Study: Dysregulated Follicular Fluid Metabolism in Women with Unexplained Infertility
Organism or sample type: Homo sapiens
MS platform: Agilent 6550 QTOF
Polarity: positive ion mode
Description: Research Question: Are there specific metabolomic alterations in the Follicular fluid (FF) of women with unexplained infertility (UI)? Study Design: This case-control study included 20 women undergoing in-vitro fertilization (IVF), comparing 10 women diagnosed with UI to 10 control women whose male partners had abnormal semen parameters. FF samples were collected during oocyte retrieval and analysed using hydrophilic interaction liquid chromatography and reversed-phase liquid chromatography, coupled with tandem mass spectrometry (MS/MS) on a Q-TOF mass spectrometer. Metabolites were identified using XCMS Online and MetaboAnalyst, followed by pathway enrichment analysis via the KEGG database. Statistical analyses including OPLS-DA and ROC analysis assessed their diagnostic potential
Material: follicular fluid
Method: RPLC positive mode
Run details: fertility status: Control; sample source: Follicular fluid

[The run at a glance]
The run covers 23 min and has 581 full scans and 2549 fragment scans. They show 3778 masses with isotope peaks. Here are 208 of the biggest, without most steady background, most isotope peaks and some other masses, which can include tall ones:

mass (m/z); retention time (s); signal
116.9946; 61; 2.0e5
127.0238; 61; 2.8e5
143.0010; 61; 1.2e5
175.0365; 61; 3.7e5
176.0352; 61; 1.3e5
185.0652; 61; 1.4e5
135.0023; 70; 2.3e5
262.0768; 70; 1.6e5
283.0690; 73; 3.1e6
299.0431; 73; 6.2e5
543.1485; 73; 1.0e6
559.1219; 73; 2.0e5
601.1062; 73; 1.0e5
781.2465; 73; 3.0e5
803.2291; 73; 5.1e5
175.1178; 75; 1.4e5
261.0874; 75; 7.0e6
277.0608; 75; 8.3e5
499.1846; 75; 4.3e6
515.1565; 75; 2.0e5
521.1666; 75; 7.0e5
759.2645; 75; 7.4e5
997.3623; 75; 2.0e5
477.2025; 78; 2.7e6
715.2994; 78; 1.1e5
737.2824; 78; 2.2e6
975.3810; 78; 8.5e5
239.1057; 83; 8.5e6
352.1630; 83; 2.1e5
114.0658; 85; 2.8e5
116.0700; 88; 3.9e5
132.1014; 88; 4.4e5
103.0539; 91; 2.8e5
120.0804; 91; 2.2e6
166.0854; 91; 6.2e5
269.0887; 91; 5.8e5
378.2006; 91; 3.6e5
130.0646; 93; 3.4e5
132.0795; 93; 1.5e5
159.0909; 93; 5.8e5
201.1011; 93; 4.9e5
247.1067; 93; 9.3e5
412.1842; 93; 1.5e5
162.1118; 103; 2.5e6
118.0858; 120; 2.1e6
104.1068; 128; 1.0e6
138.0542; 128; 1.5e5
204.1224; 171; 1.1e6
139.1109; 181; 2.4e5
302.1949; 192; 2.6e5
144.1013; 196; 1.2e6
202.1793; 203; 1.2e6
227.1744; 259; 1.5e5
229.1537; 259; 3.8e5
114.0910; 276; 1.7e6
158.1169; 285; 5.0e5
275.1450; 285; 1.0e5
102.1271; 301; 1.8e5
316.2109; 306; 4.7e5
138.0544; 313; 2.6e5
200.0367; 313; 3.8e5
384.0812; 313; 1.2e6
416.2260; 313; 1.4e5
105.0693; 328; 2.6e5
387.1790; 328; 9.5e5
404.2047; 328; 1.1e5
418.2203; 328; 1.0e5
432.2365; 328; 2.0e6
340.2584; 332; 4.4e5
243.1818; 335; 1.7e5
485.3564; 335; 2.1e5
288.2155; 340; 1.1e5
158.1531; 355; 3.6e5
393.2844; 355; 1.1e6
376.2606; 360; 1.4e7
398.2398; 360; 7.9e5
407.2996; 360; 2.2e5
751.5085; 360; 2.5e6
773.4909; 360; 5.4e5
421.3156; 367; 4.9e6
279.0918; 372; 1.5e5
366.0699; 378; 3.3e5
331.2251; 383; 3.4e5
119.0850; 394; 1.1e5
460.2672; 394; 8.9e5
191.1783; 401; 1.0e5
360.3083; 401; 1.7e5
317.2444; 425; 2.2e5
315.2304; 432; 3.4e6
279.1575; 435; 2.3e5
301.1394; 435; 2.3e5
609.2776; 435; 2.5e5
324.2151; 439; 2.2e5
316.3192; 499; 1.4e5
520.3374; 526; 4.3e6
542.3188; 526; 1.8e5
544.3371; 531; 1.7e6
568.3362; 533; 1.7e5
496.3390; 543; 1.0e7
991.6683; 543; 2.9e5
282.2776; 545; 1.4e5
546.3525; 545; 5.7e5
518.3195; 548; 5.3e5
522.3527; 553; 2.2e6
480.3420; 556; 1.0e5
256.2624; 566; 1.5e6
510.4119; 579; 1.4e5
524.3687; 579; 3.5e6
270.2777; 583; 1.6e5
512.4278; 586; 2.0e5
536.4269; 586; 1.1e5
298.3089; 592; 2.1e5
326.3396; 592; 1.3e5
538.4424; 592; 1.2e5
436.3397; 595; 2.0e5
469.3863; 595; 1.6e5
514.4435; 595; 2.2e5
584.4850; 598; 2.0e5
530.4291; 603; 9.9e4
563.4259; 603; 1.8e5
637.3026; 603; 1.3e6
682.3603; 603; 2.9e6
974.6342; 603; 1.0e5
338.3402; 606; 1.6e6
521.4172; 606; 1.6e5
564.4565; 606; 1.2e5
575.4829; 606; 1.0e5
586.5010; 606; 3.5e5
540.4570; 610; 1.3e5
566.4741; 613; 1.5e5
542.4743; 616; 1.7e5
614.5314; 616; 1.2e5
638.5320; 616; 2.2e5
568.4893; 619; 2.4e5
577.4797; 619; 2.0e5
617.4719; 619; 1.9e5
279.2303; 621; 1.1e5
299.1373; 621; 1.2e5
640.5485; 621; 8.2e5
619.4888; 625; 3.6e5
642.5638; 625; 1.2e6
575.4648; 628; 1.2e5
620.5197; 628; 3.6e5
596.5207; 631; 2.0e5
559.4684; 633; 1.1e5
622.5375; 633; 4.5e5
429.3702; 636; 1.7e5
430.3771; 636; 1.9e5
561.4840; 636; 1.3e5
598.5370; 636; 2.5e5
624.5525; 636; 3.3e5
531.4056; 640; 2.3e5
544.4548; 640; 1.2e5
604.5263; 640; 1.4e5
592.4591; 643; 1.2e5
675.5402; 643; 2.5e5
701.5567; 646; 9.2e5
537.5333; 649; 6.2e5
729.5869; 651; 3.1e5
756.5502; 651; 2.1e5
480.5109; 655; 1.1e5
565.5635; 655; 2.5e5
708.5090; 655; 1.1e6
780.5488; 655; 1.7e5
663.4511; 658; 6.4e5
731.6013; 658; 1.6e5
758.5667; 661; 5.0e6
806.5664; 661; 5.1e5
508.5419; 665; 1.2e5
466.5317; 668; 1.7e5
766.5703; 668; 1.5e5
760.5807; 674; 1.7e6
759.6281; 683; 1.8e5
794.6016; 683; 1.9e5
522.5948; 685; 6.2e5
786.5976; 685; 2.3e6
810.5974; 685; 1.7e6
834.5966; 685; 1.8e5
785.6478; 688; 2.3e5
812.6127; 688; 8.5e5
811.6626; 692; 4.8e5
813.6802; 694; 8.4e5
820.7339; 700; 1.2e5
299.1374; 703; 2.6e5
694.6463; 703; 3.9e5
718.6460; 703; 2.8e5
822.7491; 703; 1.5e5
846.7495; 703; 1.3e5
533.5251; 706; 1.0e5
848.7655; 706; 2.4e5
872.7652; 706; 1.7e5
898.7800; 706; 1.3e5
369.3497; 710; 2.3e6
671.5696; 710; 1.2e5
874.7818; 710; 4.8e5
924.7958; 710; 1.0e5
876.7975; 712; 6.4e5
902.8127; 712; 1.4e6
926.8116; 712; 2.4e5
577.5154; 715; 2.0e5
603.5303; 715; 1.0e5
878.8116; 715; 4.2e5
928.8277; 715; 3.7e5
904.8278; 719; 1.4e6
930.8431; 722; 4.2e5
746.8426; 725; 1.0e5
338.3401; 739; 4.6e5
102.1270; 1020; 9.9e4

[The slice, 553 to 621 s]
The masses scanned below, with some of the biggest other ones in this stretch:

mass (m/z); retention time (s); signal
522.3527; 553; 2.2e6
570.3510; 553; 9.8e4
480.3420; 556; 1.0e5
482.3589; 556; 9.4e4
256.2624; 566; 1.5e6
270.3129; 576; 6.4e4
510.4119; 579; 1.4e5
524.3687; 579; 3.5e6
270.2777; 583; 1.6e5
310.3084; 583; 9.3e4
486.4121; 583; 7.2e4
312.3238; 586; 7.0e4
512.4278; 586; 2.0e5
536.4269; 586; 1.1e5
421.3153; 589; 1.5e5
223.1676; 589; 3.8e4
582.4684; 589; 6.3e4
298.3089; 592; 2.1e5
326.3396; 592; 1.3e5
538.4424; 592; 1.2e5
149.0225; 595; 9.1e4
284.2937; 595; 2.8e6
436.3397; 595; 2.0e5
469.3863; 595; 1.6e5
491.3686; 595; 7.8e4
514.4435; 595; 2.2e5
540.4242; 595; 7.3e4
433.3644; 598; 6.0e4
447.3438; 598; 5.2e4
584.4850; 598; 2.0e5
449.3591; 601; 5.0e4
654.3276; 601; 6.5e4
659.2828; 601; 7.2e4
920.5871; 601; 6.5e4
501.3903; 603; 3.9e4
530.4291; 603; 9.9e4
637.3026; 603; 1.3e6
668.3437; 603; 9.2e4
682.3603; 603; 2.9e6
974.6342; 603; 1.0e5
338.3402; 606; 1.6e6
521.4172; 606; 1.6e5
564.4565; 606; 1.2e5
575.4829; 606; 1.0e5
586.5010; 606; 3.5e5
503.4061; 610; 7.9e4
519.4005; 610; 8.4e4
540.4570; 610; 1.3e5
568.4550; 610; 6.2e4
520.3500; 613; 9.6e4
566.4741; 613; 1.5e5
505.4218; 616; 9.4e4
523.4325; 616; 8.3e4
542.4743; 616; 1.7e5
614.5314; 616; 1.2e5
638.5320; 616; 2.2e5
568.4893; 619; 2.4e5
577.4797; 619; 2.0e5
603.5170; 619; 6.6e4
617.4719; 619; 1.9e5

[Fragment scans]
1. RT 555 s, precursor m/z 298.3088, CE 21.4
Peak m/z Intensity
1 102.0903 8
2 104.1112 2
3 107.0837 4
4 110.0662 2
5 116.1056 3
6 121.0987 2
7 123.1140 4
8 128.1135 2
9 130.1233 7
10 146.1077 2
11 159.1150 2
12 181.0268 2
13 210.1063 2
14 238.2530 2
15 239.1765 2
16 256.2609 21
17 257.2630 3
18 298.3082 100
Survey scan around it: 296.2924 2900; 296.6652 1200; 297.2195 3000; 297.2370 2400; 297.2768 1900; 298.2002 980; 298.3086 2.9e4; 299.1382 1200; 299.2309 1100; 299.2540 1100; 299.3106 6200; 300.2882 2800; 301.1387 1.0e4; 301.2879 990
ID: Composition C19H40NO+; not identified further.
Structure candidates for C19H39NO [M+H]+, most likely first:
Hexadecanoic acid propylamide, CCCCCCCCCCCCCCCC(=O)NCCC (31%)
Palmitoylisopropylamide, CCCCCCCCCCCCCCCC(=O)NC(C)C (3%)
something else (66%)
Peak formulas, by exact mass:
298.3082 C19H40NO+ precursor
256.2609 C16H34NO+
116.1056 C6H14NO+
107.0837 C8H11+
102.0903 C5H12NO+

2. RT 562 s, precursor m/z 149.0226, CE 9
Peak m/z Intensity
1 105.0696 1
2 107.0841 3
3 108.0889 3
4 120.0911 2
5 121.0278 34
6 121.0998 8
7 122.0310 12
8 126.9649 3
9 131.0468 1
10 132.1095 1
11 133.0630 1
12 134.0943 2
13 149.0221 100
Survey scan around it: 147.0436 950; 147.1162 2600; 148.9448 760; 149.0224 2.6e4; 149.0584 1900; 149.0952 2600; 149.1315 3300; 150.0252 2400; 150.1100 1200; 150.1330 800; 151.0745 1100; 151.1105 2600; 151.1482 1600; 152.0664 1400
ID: Ion formula probably C8H5O3+.
Peak formulas, by exact mass:
149.0221 C8H5O3+ precursor
121.0278 C7H5O2+

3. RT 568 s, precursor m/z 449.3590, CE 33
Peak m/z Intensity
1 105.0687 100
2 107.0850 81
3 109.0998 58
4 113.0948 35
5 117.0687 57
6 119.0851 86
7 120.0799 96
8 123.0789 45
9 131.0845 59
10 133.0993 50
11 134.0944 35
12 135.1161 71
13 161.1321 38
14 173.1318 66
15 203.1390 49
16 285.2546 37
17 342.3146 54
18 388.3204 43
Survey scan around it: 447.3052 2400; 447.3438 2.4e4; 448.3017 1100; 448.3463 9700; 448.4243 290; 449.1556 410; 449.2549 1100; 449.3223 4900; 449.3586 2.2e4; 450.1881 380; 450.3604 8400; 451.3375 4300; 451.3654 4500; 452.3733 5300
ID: Low-mass fragments fit 135.1161 C10H15+, 131.0845 C10H11+, 120.0799 C8H10N+, 117.0687 C9H9+, 113.0948 C7H13O+, 107.0850 C8H11+, 105.0687 C8H9+. Formula: undetermined. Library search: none.

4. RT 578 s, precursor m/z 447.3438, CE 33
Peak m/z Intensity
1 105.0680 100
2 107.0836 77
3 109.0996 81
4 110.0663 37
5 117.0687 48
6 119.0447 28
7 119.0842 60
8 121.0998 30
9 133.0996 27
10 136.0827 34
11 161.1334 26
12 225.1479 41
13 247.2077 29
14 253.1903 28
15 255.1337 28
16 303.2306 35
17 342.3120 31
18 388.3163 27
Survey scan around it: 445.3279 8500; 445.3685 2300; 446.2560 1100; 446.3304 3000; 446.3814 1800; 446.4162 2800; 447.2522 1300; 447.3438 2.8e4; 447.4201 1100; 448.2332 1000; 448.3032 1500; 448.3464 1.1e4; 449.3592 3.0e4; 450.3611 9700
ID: Low-mass fragments fit 121.0998 C9H13+, 119.0842 C9H11+, 117.0687 C9H9+. Formula: undetermined. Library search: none.

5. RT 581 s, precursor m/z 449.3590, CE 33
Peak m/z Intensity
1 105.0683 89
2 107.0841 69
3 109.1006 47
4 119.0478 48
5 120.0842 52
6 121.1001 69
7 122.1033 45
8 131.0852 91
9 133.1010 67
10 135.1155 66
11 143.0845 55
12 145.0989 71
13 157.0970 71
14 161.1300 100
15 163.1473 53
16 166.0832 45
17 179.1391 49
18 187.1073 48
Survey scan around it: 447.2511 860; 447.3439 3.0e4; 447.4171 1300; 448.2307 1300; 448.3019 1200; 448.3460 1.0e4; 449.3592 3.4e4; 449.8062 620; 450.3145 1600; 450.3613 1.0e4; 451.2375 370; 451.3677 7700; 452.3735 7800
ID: Low-mass fragments fit 163.1473 C12H19+, 143.0845 C11H11+, 135.1155 C10H15+, 121.1001 C9H13+, 119.0478 C8H7O+, 109.1006 C8H13+. Formula: undetermined. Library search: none.

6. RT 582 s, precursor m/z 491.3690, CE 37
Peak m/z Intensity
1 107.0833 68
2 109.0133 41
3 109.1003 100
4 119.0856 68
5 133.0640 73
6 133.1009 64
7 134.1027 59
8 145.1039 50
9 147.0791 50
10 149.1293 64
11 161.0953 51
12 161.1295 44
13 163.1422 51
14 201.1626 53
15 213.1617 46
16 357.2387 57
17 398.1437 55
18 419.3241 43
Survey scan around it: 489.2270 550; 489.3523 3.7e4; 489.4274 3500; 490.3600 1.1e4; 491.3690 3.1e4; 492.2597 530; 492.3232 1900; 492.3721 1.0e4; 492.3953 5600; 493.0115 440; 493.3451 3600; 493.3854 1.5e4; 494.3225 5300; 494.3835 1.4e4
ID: Low-mass fragments fit 109.1003 C8H13+. Formula: undetermined. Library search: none.

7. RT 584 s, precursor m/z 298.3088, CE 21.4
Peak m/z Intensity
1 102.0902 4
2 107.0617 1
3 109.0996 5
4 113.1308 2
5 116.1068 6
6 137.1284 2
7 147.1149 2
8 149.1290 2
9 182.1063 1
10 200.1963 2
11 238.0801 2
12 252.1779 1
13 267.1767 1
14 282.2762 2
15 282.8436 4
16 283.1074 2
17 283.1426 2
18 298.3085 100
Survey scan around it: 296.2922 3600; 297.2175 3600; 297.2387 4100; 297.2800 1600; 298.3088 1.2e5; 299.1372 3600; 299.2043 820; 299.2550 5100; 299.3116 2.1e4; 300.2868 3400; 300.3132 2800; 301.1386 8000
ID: Ion formula probably C19H40NO+.

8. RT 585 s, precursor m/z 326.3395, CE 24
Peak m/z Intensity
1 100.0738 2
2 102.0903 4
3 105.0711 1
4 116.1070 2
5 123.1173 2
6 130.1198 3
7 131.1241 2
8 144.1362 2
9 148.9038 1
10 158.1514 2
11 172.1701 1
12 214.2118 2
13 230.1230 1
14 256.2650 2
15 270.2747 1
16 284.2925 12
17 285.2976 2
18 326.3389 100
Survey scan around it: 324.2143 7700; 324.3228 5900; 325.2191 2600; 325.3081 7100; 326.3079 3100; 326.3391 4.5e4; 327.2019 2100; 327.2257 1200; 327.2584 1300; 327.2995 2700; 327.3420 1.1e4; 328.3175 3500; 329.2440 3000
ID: C21H44NO+; most likely C21H43NO as [M+H]+. No structure assigned. A better scan would help confirm this.
Structure candidates for C21H43NO [M+H]+, most likely first:
N-propyloctadecanamide, CCCCCCCCCCCCCCCCCC(=O)NCCC (17%)
N-propan-2-yloctadecanamide, CCCCCCCCCCCCCCCCCC(=O)NC(C)C (3%)
something else (80%)
Peak formulas, by exact mass:
326.3389 C21H44NO+ precursor
284.2925 C18H38NO+
144.1362 C8H18NO+
116.1070 C6H14NO+
102.0903 C5H12NO+

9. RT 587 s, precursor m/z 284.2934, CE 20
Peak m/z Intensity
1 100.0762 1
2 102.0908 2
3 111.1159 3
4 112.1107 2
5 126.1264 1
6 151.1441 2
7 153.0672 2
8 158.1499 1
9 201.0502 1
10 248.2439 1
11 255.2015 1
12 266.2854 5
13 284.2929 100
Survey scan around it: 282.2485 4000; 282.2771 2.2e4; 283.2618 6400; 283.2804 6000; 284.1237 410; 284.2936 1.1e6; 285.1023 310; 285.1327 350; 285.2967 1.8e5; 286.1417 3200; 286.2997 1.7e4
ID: Composition C18H38NO+; not identified further.

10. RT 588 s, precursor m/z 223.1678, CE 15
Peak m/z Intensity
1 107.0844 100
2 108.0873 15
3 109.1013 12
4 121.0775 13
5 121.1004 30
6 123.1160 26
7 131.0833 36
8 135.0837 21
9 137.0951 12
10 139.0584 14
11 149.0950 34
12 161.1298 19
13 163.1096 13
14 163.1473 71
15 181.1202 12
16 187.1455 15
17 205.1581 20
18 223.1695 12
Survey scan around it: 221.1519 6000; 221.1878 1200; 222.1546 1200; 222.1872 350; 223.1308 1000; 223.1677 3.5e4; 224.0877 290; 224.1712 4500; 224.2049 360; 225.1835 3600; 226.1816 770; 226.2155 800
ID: Composition C14H23O2+; not identified further.
Peak formulas, by exact mass:
223.1695 C14H23O2+ precursor
181.1202 C11H17O2+
163.1473 C12H19+
163.1096 C11H15O+
149.0950 C10H13O+
137.0951 C9H13O+
123.1160 C9H15+
121.1004 C9H13+
107.0844 C8H11+

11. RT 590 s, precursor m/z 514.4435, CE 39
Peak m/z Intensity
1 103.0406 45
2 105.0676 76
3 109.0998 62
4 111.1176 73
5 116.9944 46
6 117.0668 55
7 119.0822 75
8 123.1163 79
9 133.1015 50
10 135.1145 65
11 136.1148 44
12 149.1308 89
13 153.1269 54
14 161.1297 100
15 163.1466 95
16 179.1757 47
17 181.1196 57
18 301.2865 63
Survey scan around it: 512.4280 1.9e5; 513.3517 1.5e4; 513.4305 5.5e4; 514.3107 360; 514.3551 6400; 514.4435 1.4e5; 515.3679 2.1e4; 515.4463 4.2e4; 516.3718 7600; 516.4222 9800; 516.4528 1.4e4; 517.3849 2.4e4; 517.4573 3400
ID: Ion formula probably C30H60NO5+. The call may need more than this one scan. Some main peaks are unassigned, so the spectrum may be mixed.

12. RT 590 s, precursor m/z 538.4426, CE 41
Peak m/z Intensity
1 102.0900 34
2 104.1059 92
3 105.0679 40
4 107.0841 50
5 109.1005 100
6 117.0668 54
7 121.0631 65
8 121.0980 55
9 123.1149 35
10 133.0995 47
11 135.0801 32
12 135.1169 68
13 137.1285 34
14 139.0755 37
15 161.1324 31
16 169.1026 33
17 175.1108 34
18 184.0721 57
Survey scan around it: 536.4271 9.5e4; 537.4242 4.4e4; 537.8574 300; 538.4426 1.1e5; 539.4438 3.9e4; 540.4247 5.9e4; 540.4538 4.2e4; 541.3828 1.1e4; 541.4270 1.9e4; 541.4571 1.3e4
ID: Low-mass fragments fit 109.1005 C8H13+, 104.1059 C5H14NO+. Formula: undetermined. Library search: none.

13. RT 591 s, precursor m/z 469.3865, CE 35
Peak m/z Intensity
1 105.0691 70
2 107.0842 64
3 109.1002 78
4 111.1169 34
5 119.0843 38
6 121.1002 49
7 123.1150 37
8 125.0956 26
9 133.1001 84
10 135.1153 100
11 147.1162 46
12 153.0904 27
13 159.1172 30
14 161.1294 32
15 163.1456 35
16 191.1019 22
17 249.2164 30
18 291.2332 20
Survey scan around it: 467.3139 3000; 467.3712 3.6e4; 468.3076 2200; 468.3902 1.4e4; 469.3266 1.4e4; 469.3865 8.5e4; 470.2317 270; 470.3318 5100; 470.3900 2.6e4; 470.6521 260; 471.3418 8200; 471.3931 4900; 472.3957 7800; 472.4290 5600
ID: Low-mass fragments fit 135.1153 C10H15+, 133.1001 C10H13+, 121.1002 C9H13+, 119.0843 C9H11+, 109.1002 C8H13+, 107.0842 C8H11+, 105.0691 C8H9+. Formula: undetermined. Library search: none.

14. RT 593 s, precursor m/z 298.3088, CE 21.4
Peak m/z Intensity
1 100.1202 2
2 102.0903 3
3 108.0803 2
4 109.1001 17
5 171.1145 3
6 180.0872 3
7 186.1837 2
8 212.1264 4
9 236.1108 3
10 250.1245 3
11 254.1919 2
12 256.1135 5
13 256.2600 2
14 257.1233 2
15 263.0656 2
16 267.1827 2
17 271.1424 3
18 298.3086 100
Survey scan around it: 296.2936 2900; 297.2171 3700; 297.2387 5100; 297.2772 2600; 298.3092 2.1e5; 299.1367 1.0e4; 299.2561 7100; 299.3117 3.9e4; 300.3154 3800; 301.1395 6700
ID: Ion formula probably C19H40NO+.

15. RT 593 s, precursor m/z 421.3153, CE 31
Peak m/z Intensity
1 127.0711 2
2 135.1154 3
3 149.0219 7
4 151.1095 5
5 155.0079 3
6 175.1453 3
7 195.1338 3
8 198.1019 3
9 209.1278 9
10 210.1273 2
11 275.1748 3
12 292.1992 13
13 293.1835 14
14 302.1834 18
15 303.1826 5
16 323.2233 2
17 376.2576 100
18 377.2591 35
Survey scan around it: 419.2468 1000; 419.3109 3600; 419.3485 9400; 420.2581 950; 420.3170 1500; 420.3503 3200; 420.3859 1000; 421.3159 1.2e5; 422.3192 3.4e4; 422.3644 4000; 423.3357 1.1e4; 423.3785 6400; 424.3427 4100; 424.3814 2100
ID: Precursor loses C2H7N to 376.2576. Low-mass fragments fit 149.0219 C8H5O3+. Formula: undetermined. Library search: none.

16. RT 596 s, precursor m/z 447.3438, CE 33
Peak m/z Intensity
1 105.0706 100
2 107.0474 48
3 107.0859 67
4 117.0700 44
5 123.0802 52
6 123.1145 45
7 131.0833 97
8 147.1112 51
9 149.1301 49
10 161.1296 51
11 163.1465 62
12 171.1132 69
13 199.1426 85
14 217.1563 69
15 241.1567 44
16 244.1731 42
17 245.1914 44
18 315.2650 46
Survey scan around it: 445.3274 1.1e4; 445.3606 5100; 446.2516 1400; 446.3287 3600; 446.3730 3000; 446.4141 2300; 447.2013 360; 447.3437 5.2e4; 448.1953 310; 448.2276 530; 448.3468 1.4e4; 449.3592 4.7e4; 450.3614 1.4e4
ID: Low-mass fragments fit 163.1465 C12H19+, 147.1112 C6H15N2O2+. Formula: undetermined. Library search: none.

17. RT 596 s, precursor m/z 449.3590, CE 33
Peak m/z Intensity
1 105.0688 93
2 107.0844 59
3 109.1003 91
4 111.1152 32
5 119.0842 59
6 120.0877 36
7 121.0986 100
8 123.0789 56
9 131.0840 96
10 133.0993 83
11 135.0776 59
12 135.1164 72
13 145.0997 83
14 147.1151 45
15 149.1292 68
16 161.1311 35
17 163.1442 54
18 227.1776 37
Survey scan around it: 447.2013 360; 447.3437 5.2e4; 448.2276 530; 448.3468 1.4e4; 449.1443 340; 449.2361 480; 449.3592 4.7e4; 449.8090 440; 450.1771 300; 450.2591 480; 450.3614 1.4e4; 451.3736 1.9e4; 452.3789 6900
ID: Low-mass fragments fit 161.1311 C12H17+, 145.0997 C11H13+, 131.0840 C10H11+, 119.0842 C9H11+, 109.1003 C8H13+, 107.0844 C8H11+, 105.0688 C8H9+. Formula: undetermined. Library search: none.

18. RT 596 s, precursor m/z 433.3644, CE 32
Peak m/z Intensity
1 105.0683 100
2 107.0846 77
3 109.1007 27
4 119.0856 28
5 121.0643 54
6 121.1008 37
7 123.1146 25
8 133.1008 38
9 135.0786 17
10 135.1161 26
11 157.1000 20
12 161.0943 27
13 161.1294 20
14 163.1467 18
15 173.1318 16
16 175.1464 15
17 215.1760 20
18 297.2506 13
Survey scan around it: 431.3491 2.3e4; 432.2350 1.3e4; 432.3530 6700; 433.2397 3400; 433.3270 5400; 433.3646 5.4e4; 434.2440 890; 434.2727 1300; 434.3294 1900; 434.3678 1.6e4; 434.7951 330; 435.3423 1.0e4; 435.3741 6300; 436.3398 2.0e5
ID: Low-mass fragments fit 163.1467 C12H19+, 161.0943 C11H13O+, 157.1000 C12H13+, 135.1161 C10H15+, 121.0643 C8H9O+, 109.1007 C8H13+, 107.0846 C8H11+. Formula: undetermined. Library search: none.

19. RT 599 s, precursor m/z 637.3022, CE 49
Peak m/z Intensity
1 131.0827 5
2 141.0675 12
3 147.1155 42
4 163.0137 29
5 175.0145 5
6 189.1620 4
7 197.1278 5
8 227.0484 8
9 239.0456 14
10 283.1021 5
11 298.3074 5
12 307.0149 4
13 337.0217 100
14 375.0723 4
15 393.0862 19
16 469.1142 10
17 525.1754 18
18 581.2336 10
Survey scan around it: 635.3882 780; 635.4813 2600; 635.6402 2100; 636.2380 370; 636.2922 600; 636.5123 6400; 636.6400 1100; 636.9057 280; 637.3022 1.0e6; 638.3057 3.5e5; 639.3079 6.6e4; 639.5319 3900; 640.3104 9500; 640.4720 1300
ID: Ion formula probably C33H51O8P2+.
Structure candidates for C33H50O8P2 [M+H]+, most likely first:
CC(C)(C)c1ccc(OP2(=O)OCC3(CO2)COP(=O)(Oc2ccc(C(C)(C)C)cc2C(C)(C)C)OC3)c(C(C)(C)C)c1 (26%)
CC(C)(C)c1cccc(C(C)(C)C)c1OP1(=O)OCC2(CO1)COP(=O)(Oc1c(C(C)(C)C)cccc1C(C)(C)C)OC2 (in silico) (7%)
something else (67%)
Peak formulas, by exact mass:
525.1754 C25H35O8P2+
469.1142 C21H27O8P2+
337.0217 C11H15O8P2+
239.0456 C11H12O4P+
197.1278 C8H22O3P+
189.1620 C14H21+
175.0145 C6H8O4P+
163.0137 C5H8O4P+
147.1155 C11H15+

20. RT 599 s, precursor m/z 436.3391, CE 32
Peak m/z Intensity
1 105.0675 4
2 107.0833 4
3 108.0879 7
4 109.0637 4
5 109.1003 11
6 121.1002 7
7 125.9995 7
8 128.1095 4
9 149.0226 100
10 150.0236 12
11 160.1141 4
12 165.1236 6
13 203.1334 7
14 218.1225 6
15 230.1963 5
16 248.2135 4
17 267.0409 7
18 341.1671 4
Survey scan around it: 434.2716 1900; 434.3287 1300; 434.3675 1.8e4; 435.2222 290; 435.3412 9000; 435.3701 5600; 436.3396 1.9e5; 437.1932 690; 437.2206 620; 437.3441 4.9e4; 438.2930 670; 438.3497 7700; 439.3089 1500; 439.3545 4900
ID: Ion formula probably C26H46NO4+.
Peak formulas, by exact mass:
149.0226 C8H5O3+
121.1002 C9H13+
109.1003 C8H13+

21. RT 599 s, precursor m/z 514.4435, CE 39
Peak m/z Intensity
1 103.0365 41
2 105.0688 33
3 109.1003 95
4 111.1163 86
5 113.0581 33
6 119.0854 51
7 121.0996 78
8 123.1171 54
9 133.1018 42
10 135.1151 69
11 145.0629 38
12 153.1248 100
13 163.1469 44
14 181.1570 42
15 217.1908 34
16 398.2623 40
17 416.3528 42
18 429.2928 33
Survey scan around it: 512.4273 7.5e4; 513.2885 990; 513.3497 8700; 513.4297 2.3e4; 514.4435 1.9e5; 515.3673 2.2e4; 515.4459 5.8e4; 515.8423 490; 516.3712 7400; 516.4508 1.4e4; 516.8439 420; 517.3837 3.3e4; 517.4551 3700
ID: Ion formula probably C30H60NO5+. The call may need more than this one scan.

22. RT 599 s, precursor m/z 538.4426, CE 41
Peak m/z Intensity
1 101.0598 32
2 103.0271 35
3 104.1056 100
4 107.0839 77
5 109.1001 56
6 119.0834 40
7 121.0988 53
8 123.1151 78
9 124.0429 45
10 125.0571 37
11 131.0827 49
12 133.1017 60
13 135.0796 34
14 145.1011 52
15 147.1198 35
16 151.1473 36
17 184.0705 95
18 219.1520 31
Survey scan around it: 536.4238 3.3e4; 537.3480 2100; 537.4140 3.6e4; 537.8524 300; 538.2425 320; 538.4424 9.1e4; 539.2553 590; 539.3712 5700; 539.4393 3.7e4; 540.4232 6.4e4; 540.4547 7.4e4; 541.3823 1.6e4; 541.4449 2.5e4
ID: Low-mass fragments fit 151.1473 C11H19+, 135.0796 C9H11O+, 109.1001 C8H13+. Formula: undetermined. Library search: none.

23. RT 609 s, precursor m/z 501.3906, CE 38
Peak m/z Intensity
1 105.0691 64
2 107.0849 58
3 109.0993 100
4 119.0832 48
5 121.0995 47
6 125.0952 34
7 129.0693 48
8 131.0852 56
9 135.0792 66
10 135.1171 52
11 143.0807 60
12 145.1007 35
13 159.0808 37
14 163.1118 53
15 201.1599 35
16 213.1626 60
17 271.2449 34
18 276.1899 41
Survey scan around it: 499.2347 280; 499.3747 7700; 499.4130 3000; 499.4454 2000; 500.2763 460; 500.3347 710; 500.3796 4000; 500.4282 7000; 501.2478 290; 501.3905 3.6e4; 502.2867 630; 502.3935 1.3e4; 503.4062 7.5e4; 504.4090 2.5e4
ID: Ion formula probably C32H53O4+.

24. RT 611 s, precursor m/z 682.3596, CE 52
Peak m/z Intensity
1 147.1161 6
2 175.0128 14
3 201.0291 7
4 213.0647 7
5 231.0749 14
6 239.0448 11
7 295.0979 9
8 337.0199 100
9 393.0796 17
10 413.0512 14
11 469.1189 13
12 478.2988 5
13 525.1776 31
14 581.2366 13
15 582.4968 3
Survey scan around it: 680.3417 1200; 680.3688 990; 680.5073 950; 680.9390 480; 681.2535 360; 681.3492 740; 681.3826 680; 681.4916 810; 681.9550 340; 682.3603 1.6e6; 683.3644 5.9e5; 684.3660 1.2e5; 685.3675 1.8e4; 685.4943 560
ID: Formula only (level 4): C34H45F2N9O4, [M+H]+.
Peak formulas, by exact mass:
581.2366 C28H31F2N8O4+
525.1776 C24H23F2N8O4+
413.0512 C16H7F2N8O4+
295.0979 C13H13F2N4O2+
201.0291 C7H6FN2O4+

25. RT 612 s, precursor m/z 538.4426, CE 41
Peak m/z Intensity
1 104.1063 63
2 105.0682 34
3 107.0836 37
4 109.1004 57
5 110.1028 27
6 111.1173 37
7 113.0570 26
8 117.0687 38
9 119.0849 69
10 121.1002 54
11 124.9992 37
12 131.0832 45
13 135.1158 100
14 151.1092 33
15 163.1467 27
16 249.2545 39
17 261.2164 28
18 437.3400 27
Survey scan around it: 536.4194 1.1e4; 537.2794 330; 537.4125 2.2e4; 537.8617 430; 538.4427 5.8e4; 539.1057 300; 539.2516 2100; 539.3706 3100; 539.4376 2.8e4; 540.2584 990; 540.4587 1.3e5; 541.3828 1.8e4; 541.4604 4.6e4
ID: Low-mass fragments fit 163.1467 C12H19+, 135.1158 C10H15+, 121.1002 C9H13+, 119.0849 C9H11+, 117.0687 C9H9+, 109.1004 C8H13+, 104.1063 C5H14NO+. Candidate ion formulas, none certain: C32H60NO5+ 0.33. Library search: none.

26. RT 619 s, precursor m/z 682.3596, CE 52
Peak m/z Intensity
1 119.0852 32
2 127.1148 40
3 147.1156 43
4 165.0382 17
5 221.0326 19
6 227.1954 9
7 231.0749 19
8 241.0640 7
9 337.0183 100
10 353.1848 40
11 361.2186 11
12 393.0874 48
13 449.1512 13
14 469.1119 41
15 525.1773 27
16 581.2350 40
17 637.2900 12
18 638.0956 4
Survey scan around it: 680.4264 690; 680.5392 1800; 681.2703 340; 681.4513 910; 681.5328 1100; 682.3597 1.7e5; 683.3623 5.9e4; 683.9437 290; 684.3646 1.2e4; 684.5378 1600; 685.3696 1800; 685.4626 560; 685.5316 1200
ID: Low-mass fragments fit 147.1156 C11H15+. Formula: undetermined. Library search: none.

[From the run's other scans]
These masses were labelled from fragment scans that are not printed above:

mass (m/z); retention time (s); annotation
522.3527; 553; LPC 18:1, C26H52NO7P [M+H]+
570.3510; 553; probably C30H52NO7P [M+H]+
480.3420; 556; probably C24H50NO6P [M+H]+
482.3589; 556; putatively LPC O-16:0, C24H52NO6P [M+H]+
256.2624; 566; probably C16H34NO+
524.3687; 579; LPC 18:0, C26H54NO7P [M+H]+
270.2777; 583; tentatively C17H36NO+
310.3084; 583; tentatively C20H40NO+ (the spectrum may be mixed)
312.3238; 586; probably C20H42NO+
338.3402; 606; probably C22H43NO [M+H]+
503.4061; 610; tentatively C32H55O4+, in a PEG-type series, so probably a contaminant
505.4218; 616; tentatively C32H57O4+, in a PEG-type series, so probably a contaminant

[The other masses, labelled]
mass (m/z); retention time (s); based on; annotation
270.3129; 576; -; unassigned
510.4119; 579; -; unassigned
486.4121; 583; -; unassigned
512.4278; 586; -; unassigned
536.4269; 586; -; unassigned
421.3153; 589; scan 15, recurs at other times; unassigned (perhaps background, or a peak's tail)
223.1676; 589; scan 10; C14H23O2+
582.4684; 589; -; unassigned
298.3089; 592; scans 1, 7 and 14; C19H40NO+
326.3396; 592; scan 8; probably C21H43NO [M+H]+
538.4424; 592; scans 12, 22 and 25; unassigned
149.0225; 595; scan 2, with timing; C8H5O3+, probably an in-source fragment of the molecule that gives 436.3397 (tentatively C26H46NO4+)
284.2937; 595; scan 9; probably C18H38NO+
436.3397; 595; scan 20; tentatively C26H46NO4+
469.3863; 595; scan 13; unassigned
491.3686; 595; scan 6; unassigned
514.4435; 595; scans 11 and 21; tentatively C30H60NO5+ (the spectrum may be mixed)
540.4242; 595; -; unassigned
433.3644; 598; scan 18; unassigned
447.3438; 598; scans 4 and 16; unassigned
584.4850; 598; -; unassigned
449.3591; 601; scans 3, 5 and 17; unassigned
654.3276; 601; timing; probably [M+NH4]+ of the molecule that gives 637.3026 (tentatively C33H50O8P2)
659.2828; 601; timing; probably [M+Na]+ of the molecule that gives 637.3026 (tentatively C33H50O8P2)
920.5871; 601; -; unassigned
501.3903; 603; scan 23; tentatively C32H53O4+
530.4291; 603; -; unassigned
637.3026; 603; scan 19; tentatively C33H51O8P2+, which with 659.2828 and 654.3276 fits [M+H]+ of C33H50O8P2
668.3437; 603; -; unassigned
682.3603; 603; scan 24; probably C34H45F2N9O4 [M+H]+
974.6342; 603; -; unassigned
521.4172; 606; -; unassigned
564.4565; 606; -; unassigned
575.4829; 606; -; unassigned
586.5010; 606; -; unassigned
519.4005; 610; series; likely an ethoxylated polymer, in a series 44.026 Da apart in neutral mass
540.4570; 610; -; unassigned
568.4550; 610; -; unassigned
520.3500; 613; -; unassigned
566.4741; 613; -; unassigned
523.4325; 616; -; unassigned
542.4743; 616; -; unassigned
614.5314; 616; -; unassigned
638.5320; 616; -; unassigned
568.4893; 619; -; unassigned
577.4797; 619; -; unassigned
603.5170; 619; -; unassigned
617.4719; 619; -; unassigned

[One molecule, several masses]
- At 603 s, 3 masses probably come from one molecule, C33H50O8P2: 637.3026 [M+H]+, 659.2828 [M+Na]+ and 654.3276 [M+NH4]+.